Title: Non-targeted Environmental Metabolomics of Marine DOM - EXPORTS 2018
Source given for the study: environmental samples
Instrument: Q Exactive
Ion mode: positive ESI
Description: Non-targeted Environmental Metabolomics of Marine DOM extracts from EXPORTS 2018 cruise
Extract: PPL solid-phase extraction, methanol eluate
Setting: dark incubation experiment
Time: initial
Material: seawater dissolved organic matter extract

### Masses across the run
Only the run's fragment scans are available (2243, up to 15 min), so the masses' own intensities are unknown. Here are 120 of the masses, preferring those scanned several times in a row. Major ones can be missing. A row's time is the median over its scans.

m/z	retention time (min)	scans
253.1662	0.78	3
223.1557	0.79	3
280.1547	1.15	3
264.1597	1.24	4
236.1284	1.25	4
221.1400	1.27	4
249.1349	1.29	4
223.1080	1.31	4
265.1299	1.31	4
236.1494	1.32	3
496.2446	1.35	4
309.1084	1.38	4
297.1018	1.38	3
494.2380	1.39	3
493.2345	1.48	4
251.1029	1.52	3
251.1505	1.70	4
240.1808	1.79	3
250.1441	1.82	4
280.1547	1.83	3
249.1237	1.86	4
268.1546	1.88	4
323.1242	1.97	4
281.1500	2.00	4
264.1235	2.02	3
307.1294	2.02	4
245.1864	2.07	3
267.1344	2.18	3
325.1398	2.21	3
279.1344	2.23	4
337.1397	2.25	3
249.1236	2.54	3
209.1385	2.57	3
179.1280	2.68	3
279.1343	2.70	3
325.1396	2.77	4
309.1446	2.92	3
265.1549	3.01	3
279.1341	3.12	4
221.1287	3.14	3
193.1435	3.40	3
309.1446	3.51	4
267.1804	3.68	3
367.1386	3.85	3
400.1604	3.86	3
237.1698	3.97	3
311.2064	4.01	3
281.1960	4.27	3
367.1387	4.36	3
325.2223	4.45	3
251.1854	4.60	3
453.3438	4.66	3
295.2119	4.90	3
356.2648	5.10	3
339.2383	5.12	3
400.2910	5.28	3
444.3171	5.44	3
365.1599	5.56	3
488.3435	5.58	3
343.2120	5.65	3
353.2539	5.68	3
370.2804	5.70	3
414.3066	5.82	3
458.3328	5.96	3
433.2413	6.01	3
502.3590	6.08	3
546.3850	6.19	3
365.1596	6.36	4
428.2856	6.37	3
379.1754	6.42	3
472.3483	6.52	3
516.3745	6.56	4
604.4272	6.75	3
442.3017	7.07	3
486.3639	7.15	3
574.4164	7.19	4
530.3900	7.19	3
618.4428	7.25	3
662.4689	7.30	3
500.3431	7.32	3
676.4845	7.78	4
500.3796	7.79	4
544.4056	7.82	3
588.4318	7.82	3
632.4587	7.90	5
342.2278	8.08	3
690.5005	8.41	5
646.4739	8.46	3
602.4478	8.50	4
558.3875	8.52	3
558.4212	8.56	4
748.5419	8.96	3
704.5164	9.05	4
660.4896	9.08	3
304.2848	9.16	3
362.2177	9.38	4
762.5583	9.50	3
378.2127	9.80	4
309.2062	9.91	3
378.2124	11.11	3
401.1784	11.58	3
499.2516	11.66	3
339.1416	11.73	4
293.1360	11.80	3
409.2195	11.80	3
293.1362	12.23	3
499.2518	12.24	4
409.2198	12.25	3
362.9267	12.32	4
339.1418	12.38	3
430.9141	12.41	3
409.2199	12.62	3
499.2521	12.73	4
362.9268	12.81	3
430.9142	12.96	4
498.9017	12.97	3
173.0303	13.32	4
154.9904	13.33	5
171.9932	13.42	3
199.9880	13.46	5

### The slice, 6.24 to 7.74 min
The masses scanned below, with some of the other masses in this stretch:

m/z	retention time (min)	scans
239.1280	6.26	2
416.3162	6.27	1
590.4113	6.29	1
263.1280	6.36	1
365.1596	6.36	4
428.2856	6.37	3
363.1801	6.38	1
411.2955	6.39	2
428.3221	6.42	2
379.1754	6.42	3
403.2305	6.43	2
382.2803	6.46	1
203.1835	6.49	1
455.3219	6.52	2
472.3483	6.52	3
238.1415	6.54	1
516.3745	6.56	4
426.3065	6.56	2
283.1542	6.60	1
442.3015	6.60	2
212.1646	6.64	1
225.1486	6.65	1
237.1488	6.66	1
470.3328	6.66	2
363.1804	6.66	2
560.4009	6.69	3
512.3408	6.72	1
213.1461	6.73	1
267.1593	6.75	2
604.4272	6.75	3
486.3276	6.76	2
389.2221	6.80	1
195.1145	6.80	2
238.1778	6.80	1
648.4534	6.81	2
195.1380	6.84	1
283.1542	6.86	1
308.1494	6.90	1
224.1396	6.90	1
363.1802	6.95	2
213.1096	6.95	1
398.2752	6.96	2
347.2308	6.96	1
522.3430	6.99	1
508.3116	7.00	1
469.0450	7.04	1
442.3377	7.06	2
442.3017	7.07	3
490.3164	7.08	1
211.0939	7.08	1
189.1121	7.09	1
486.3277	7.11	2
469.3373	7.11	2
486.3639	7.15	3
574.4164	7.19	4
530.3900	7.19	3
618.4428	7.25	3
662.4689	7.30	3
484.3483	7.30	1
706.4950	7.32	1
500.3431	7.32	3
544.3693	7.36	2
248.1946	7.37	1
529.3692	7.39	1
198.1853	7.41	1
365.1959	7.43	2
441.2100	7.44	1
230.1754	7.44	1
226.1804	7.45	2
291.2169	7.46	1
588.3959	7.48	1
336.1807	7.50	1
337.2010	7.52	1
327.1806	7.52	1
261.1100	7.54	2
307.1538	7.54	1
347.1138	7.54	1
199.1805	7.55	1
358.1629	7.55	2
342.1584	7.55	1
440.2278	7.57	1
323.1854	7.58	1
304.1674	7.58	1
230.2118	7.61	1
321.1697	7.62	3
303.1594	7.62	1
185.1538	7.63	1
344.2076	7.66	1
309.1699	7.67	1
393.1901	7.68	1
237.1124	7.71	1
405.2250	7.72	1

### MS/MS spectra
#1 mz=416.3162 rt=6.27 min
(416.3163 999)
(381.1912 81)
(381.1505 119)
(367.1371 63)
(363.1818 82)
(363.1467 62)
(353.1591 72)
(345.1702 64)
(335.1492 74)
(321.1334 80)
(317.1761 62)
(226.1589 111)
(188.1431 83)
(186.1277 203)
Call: Peaks explained: 226.1589 C16H20N+, 188.1431 C13H18N+, 186.1277 C13H16N+. The ion is C26H42NO3+.

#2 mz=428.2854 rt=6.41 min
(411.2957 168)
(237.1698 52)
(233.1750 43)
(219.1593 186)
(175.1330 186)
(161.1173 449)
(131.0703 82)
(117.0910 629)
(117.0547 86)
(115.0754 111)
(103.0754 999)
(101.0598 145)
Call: Fragment formulas: 219.1593 C11H23O4+, 175.1330 C9H19O3+, 161.1173 C8H17O3+, 117.0910 C6H13O2+, 103.0754 C5H11O2+, 101.0598 C5H9O2+. Best ion formula, uncertain: C19H42NO9+. (p = 0.59)

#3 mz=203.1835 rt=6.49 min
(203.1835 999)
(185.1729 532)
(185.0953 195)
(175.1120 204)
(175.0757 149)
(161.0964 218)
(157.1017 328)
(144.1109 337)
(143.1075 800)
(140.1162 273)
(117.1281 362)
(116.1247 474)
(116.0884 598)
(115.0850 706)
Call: Losses from the precursor: H2O to 185.1729. No confident formula. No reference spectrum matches.

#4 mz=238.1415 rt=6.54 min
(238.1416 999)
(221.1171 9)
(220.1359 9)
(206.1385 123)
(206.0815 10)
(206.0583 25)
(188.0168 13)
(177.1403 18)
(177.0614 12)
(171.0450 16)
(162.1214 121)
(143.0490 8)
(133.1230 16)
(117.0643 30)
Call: The ion is C11H21NNaO3+. This ion alone may not settle the call.

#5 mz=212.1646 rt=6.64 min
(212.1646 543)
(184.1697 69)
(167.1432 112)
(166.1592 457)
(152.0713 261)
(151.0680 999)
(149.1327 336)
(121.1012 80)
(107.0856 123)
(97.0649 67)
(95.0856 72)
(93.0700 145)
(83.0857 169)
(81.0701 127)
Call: Losses from the precursor: CH3NO to 167.1432, CH2O2 to 166.1592. The ion is C12H22NO2+. (p = 1.00).
Candidates, with the chance of each:
0.16 azacyclotridecane-2,13-dione, O=C1CCCCCCCCCCC(=O)N1 as [M+H]+
0.09 12-amino-12-oxododecanoic acid, NC(=O)CCCCCCCCCCC(=O)O as [M+H-H2O]+ (in silico)
0.75 something else

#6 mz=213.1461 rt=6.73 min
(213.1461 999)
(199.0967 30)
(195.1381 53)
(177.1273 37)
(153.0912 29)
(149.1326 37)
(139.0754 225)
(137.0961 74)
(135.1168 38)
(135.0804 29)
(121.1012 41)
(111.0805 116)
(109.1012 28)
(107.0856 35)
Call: Best ion formula, uncertain: C10H22NaO3+. This ion alone may not settle the call.

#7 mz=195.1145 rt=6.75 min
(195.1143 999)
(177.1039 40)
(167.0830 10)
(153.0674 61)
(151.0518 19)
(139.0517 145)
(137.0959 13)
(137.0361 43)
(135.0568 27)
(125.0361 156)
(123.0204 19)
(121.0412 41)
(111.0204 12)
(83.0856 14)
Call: Losses from the precursor: H2O to 177.1039, C3H6 to 153.0674, C4H8 to 139.0517. [M+H]+ of C8H19O3P; a weak lead is Octylphosphonic acid, CCCCCCCCP(=O)(O)O or something close to it. (p = 0.63). Likely class: Organic phosphonic acids and derivatives.
Candidates for C8H19O3P [M+H]+, with the chance of each:
0.43 Octylphosphonic acid, CCCCCCCCP(=O)(O)O
0.57 something else

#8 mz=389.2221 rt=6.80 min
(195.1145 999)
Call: Elutes with scan 7, and the two masses fit one molecule, C8H19O3P, as [M+H]+ there and [2M+H]+ here. That would make the ion C16H39O6P2+.

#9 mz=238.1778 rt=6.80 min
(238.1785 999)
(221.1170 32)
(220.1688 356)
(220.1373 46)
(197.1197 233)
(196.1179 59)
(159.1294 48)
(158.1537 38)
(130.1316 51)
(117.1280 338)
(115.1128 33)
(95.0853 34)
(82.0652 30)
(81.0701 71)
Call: The ion is C12H25NNaO2+. This ion alone may not settle the call.

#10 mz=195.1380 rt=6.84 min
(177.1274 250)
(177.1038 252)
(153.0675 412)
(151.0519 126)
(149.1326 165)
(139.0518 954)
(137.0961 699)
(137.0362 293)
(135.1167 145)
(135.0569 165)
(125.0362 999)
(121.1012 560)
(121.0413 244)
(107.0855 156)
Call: Losses from the precursor: H2O to 177.1274, CH2O2 to 149.1326, C2H4O2 to 135.1167. C12H19O2+; most likely C12H18O2 as [M+H]+. No structure assigned.

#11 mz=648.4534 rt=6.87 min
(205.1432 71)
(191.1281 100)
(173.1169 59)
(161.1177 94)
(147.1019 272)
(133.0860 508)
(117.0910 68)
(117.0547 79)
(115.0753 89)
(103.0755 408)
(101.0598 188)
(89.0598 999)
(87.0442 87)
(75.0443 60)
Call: C30H66NO13+; most likely C30H62O13 as [M+NH4]+. No structure assigned. (p = 0.86) Likely class: Organooxygen compounds.

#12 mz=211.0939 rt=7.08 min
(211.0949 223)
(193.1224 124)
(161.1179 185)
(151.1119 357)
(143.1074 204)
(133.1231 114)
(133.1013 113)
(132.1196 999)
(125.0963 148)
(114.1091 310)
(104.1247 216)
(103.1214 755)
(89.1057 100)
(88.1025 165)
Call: The ion is C9H16NaO4+. This ion alone may not settle the call. Much of the strong signal is not assigned to this ion.

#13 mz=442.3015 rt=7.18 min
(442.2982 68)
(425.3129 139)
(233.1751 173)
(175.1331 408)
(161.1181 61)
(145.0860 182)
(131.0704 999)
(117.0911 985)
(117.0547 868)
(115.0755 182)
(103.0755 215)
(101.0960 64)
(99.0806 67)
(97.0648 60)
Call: C20H44NO9+; most likely C20H40O9 as [M+NH4]+. No structure assigned. This scan alone may not settle the call. (p = 0.85)

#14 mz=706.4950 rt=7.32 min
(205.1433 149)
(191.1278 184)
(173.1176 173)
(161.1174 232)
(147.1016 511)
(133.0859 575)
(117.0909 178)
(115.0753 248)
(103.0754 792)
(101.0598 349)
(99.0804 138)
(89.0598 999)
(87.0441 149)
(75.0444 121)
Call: Best ion formula, uncertain: C33H72NO14+. (p = 0.53)

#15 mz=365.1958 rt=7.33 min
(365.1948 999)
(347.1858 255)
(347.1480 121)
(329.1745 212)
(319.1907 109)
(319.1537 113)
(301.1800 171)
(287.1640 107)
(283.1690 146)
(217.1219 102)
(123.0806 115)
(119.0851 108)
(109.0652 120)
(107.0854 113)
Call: Fragment formulas: 347.1858 C20H27O5+, 329.1745 C20H25O4+. C20H29O6+; most likely C20H28O6 as [M+H]+. No structure assigned. (p = 0.93)

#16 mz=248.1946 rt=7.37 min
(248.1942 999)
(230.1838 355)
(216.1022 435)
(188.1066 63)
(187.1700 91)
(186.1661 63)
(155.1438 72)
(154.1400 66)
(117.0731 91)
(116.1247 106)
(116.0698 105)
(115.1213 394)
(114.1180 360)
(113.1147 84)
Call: Losses from the precursor: H2O to 230.1838. No confident formula. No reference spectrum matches.

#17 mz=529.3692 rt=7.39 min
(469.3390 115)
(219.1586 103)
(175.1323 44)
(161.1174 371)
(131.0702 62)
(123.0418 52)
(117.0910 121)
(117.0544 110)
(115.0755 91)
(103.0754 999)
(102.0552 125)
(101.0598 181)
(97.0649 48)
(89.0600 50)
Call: Small ions: 161.1174 C8H17O3+, 117.0910 C6H13O2+, 103.0754 C5H11O2+, 102.0552 C4H8NO2+, 101.0598 C5H9O2+. No confident formula. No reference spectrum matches.

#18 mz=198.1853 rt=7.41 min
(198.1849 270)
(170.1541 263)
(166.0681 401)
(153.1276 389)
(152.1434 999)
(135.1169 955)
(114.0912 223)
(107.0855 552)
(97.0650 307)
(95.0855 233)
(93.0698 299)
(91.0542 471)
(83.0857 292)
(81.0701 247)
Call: Fragment formulas: 152.1434 C10H18N+, 135.1169 C10H15+, 107.0855 C8H11+. C12H24NO+; most likely C12H23NO as [M+H]+. No structure assigned. (p = 0.92)

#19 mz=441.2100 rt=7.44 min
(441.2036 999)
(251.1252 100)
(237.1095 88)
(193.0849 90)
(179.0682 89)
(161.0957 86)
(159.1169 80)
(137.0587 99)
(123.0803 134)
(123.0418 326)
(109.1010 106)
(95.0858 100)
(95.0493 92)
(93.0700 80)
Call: Small ions: 161.0957 C11H13O+, 123.0803 C8H11O+, 109.1010 C8H13+, 95.0858 C7H11+, 95.0493 C6H7O+. Ranked ion formulas (unconfirmed): C20H34NaO9+, score 0.21. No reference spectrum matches.

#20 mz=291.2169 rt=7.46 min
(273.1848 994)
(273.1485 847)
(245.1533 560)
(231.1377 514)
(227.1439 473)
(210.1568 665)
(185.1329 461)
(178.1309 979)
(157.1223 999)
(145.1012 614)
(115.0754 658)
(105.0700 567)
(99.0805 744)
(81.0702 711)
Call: C15H31O5+; most likely C15H30O5 as [M+H]+. No structure assigned. This scan alone may not settle the call. (p = 0.84).
Candidates for C15H30O5 [M+H]+, with the chance of each:
0.29 C=CCOCC(C)OCC(C)OCC(C)OCC(C)O
0.21 C=CCOCC(CC)(CO)COCC(CC)(CO)CO
0.50 something else

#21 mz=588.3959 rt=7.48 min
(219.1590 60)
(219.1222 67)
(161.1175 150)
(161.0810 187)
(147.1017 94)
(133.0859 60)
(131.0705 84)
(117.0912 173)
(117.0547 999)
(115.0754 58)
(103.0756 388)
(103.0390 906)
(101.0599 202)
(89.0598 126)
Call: C27H58NO12+; most likely C27H54O12 as [M+NH4]+. No structure assigned. (p = 0.97). Likely class: Carboxylic acids and derivatives.
Candidates for C27H54O12 [M+NH4]+, with the chance of each:
0.04 CCOCCOCCOCCOCCOCCOCCOCCOCCOCCOCCC(=O)OC(C)(C)C
0.04 CCCCCCOCCOCCOCCOCCOCCOCCOCCOCCOCCOCC(=O)OC
0.03 CCC(C)COCCOCCOCCOCCOCCOCCOCCOCCOCCOCCC(=O)OC
0.03 CCCCOCCOCCOCCOCCOCCOCCOCCOCCOCCOCCC(=O)OCC
0.86 something else

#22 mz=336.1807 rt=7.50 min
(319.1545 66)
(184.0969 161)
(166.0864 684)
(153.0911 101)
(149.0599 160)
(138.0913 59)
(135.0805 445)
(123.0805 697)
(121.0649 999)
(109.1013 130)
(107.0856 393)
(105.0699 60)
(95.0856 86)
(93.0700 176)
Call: The ion is C18H26NO5+. (p = 1.00)

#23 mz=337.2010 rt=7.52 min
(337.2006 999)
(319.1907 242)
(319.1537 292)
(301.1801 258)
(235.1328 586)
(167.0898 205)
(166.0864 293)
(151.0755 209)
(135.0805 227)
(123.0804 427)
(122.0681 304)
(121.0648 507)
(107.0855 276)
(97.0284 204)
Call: The ion is C19H29O5+. (p = 1.00)

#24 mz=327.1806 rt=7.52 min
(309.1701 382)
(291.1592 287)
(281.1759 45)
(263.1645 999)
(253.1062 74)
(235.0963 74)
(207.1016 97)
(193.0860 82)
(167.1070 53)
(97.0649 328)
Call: The ion is C17H27O6+. (p = 0.99)

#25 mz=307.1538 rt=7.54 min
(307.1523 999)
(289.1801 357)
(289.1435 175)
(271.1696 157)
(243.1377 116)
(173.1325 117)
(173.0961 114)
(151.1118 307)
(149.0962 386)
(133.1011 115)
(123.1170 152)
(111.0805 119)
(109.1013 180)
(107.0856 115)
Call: Losses from the precursor: H2O to 289.1435, CH2O2 + H2O to 243.1377. Small ions: 151.1118 C10H15O+, 149.0962 C10H13O+, 123.1170 C9H15+, 111.0805 C7H11O+, 109.1013 C8H13+. No confident formula. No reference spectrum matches.

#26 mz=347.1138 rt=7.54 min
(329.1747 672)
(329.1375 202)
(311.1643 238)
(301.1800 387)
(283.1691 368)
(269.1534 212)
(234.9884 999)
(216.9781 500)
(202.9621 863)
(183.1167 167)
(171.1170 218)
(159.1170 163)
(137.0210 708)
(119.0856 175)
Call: Small ions: 171.1170 C13H15+, 159.1170 C12H15+, 119.0856 C9H11+. No confident formula. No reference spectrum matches.

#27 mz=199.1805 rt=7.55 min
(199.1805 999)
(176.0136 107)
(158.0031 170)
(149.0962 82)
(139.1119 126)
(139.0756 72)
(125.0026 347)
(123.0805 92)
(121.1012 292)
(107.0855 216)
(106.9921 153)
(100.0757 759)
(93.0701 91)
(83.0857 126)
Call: C11H23N2O+; most likely C11H22N2O as [M+H]+. No structure assigned. This scan alone may not settle the call. (p = 0.92)

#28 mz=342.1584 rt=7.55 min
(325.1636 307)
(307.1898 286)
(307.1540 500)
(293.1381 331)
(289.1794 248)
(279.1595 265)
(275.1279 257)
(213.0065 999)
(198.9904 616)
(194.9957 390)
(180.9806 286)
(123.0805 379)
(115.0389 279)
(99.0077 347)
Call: Small ions: 123.0805 C8H11O+, 115.0389 C5H7O3+, 99.0077 C4H3O3+. No confident formula. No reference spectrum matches.

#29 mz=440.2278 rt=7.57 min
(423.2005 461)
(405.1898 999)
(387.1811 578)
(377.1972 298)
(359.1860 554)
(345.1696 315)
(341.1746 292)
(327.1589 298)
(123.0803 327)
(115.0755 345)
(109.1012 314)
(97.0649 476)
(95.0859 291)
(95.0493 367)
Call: C22H34NO8+; most likely C22H30O8 as [M+NH4]+. No structure assigned. (p = 0.97).
Candidates for C22H30O8 [M+NH4]+, with the chance of each:
0.19 Picrasin F, COC1=CC(C)C2CC3OC(=O)CC4(O)C(C)(O)C5OCOC5C(C2(C)C1=O)C34C
0.81 something else

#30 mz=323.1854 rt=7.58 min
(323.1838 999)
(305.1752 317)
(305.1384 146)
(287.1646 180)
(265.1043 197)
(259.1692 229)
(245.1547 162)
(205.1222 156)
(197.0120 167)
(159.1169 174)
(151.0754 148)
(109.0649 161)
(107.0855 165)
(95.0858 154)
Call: Fragments: 305.1752 C18H25O4+, 259.1692 C17H23O2+. The ion is C18H27O5+. (p = 0.98)

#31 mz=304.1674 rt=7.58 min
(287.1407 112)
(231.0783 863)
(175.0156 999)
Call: Peaks explained: 287.1407 C14H24O4P+, 231.0783 C10H16O4P+, 175.0156 C6H8O4P+. C14H27NO4P+; most likely C14H23O4P as [M+NH4]+. No structure assigned. (p = 0.97).
Candidates for C14H23O4P [M+NH4]+, with the chance of each:
0.10 dibutyl phenyl phosphate, CCCCOP(=O)(OCCCC)Oc1ccccc1
0.09 (2,4-ditert-butylphenyl) dihydrogen phosphate, CC(C)(C)c1ccc(OP(=O)(O)O)c(C(C)(C)C)c1
0.05 (3,5-ditert-butylphenyl) dihydrogen phosphate, CC(C)(C)c1cc(OP(=O)(O)O)cc(C(C)(C)C)c1
0.76 something else

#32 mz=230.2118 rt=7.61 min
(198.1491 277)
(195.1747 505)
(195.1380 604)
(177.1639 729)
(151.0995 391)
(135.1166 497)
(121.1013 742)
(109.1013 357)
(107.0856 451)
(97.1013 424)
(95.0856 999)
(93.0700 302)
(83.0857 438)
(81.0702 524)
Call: Losses from the precursor: H2O + NH3 to 195.1747. C13H28NO2+; most likely C13H27NO2 as [M+H]+. No structure assigned. (p = 0.76). Likely class: Fatty Acyls.
Candidates for C13H27NO2 [M+H]+, with the chance of each:
0.07 NC(=O)CCCCCCCCCCCCO (in silico)
0.05 13-amino-tridecanoic acid, NCCCCCCCCCCCCC(=O)O
0.05 12-aminotridecanoic acid, CC(N)CCCCCCCCCCC(=O)O
0.83 something else

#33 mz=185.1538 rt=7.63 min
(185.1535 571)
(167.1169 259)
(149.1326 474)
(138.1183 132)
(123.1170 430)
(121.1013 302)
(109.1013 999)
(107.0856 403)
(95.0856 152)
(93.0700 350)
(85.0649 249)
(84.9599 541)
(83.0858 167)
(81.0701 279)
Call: Losses from the precursor: 2 H2O to 149.1326. C11H21O2+; most likely C11H20O2 as [M+H]+. No structure assigned. (p = 0.89)

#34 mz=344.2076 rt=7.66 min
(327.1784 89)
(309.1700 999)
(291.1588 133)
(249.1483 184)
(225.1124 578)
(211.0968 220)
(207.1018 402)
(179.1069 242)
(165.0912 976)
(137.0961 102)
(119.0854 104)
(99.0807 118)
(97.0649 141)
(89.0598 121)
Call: C17H30NO6+; most likely C17H26O6 as [M+NH4]+. No structure assigned. (p = 0.96)

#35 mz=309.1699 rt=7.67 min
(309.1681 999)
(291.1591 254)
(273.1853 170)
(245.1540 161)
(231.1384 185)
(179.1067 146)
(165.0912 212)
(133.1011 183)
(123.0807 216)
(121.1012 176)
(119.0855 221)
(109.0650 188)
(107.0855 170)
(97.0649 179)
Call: Appears at about the same time as scan 34, and the two masses fit one molecule, C17H26O6, as [M+NH4]+ there and [M+H-H2O]+ here. The ion is then C17H25O5+.

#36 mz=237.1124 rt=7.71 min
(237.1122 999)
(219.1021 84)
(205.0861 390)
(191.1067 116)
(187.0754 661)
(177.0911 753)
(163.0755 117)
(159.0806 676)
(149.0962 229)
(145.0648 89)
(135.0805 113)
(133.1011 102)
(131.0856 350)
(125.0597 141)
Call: The ion is C13H17O4+. (p = 1.00)

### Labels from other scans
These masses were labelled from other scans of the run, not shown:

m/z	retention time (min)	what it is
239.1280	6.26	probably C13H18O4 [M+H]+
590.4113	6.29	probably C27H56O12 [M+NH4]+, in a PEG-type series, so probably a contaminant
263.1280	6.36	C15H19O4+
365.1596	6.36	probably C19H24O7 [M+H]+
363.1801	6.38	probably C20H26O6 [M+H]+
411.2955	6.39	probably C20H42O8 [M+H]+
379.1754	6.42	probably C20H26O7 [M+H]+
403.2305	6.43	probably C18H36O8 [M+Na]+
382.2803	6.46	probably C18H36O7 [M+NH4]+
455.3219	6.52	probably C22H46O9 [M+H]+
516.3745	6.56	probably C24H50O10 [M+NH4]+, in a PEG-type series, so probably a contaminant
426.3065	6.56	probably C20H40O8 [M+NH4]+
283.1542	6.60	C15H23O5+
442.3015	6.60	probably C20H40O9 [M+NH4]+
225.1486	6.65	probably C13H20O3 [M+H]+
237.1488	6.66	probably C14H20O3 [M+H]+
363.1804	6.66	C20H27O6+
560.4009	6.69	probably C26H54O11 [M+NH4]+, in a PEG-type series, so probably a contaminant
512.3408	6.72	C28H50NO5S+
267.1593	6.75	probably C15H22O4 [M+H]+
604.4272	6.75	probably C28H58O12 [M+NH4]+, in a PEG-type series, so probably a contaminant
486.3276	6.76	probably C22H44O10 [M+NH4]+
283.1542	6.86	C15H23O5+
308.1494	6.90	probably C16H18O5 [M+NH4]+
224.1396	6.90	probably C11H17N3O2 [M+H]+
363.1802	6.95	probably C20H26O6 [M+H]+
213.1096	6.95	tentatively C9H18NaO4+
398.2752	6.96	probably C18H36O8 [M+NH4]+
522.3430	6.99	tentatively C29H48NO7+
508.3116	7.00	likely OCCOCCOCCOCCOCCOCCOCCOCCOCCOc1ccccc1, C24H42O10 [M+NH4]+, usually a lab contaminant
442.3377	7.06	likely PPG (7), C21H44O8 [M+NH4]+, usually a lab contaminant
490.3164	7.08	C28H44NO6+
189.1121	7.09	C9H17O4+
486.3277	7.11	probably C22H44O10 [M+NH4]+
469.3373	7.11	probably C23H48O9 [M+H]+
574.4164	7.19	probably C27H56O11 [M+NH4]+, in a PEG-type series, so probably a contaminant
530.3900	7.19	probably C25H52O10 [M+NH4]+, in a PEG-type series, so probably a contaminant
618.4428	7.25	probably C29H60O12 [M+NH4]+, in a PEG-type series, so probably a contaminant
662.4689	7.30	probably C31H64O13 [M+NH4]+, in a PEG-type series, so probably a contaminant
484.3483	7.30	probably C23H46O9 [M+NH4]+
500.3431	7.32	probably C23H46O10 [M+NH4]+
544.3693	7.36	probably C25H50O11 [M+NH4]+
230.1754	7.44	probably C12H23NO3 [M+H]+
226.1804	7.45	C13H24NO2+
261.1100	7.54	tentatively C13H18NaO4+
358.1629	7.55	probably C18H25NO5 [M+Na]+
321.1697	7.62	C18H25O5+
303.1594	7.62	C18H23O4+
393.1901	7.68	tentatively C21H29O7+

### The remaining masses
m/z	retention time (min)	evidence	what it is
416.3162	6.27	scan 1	probably C26H42NO3+
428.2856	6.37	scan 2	tentatively C19H42NO9+
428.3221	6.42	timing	probably [M+NH4]+ of the molecule that gives 411.2955 (C20H42O8)
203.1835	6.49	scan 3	unlabelled
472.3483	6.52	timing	probably [M+NH4]+ of the molecule that gives 455.3219 (C22H46O9)
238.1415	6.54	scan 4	probably C11H21NNaO3+
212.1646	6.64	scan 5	C12H22NO2+
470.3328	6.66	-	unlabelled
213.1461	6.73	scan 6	tentatively C10H22NaO3+
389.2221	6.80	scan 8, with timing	probably [2M+H]+ of the molecule that gives 195.1145 (tentatively Octylphosphonic acid or an isomer), usually a lab contaminant
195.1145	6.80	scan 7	tentatively Octylphosphonic acid or an isomer, C8H19O3P [M+H]+, usually a lab contaminant
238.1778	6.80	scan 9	probably C12H25NNaO2+
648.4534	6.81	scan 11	probably C30H62O13 [M+NH4]+, in a PEG-type series, so probably a contaminant
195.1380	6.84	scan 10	probably C12H18O2 [M+H]+
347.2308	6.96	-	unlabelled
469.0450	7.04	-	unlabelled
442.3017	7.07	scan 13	probably C20H40O9 [M+NH4]+
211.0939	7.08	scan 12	probably C9H16NaO4+ (the spectrum may be mixed)
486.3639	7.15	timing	probably [M+NH4]+ of the molecule that gives 469.3373 (C23H48O9)
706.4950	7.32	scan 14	tentatively C33H72NO14+, in a PEG-type series, so probably a contaminant
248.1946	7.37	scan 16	unlabelled
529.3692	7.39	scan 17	unlabelled
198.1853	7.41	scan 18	probably C12H23NO [M+H]+
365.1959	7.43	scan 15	probably C20H28O6 [M+H]+
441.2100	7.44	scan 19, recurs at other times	unlabelled (perhaps background, or a peak's tail)
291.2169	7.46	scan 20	probably C15H30O5 [M+H]+
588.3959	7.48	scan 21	probably C27H54O12 [M+NH4]+
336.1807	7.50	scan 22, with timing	probably [M+H]+ of the molecule that gives 358.1629 (C18H25NO5)
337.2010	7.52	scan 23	C19H29O5+
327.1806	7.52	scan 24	C17H27O6+
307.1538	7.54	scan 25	unlabelled
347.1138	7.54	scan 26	unlabelled
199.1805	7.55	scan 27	probably C11H22N2O [M+H]+
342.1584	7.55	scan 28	unlabelled
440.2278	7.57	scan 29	probably C22H30O8 [M+NH4]+
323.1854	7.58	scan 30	C18H27O5+
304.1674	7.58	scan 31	probably C14H23O4P [M+NH4]+
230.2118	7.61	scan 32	probably C13H27NO2 [M+H]+
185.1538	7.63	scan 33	probably C11H20O2 [M+H]+
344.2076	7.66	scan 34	probably C17H26O6 [M+NH4]+
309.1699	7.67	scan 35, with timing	probably [M+H-H2O]+ of the molecule that gives 344.2076 (C17H26O6)
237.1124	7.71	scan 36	C13H17O4+
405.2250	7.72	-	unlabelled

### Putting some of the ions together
- At 6.39 min, 2 masses probably come from one molecule, C20H42O8: 411.2955 [M+H]+ and 428.3221 [M+NH4]+.
- At 6.52 min, 2 masses probably come from one molecule, C22H46O9: 455.3219 [M+H]+ and 472.3483 [M+NH4]+.
- At 6.80 min, 2 masses probably come from one molecule, tentatively Octylphosphonic acid or an isomer (C8H19O3P), usually a lab contaminant: 195.1145 [M+H]+ and 389.2221 [2M+H]+.
- At 7.11 min, 2 masses probably come from one molecule, C23H48O9: 469.3373 [M+H]+ and 486.3639 [M+NH4]+.
- At 7.55 min, 2 masses probably come from one molecule, C18H25NO5: 358.1629 [M+Na]+ and 336.1807 [M+H]+.
- At 7.66 min, 2 masses probably come from one molecule, C17H26O6: 344.2076 [M+NH4]+ and 309.1699 [M+H-H2O]+.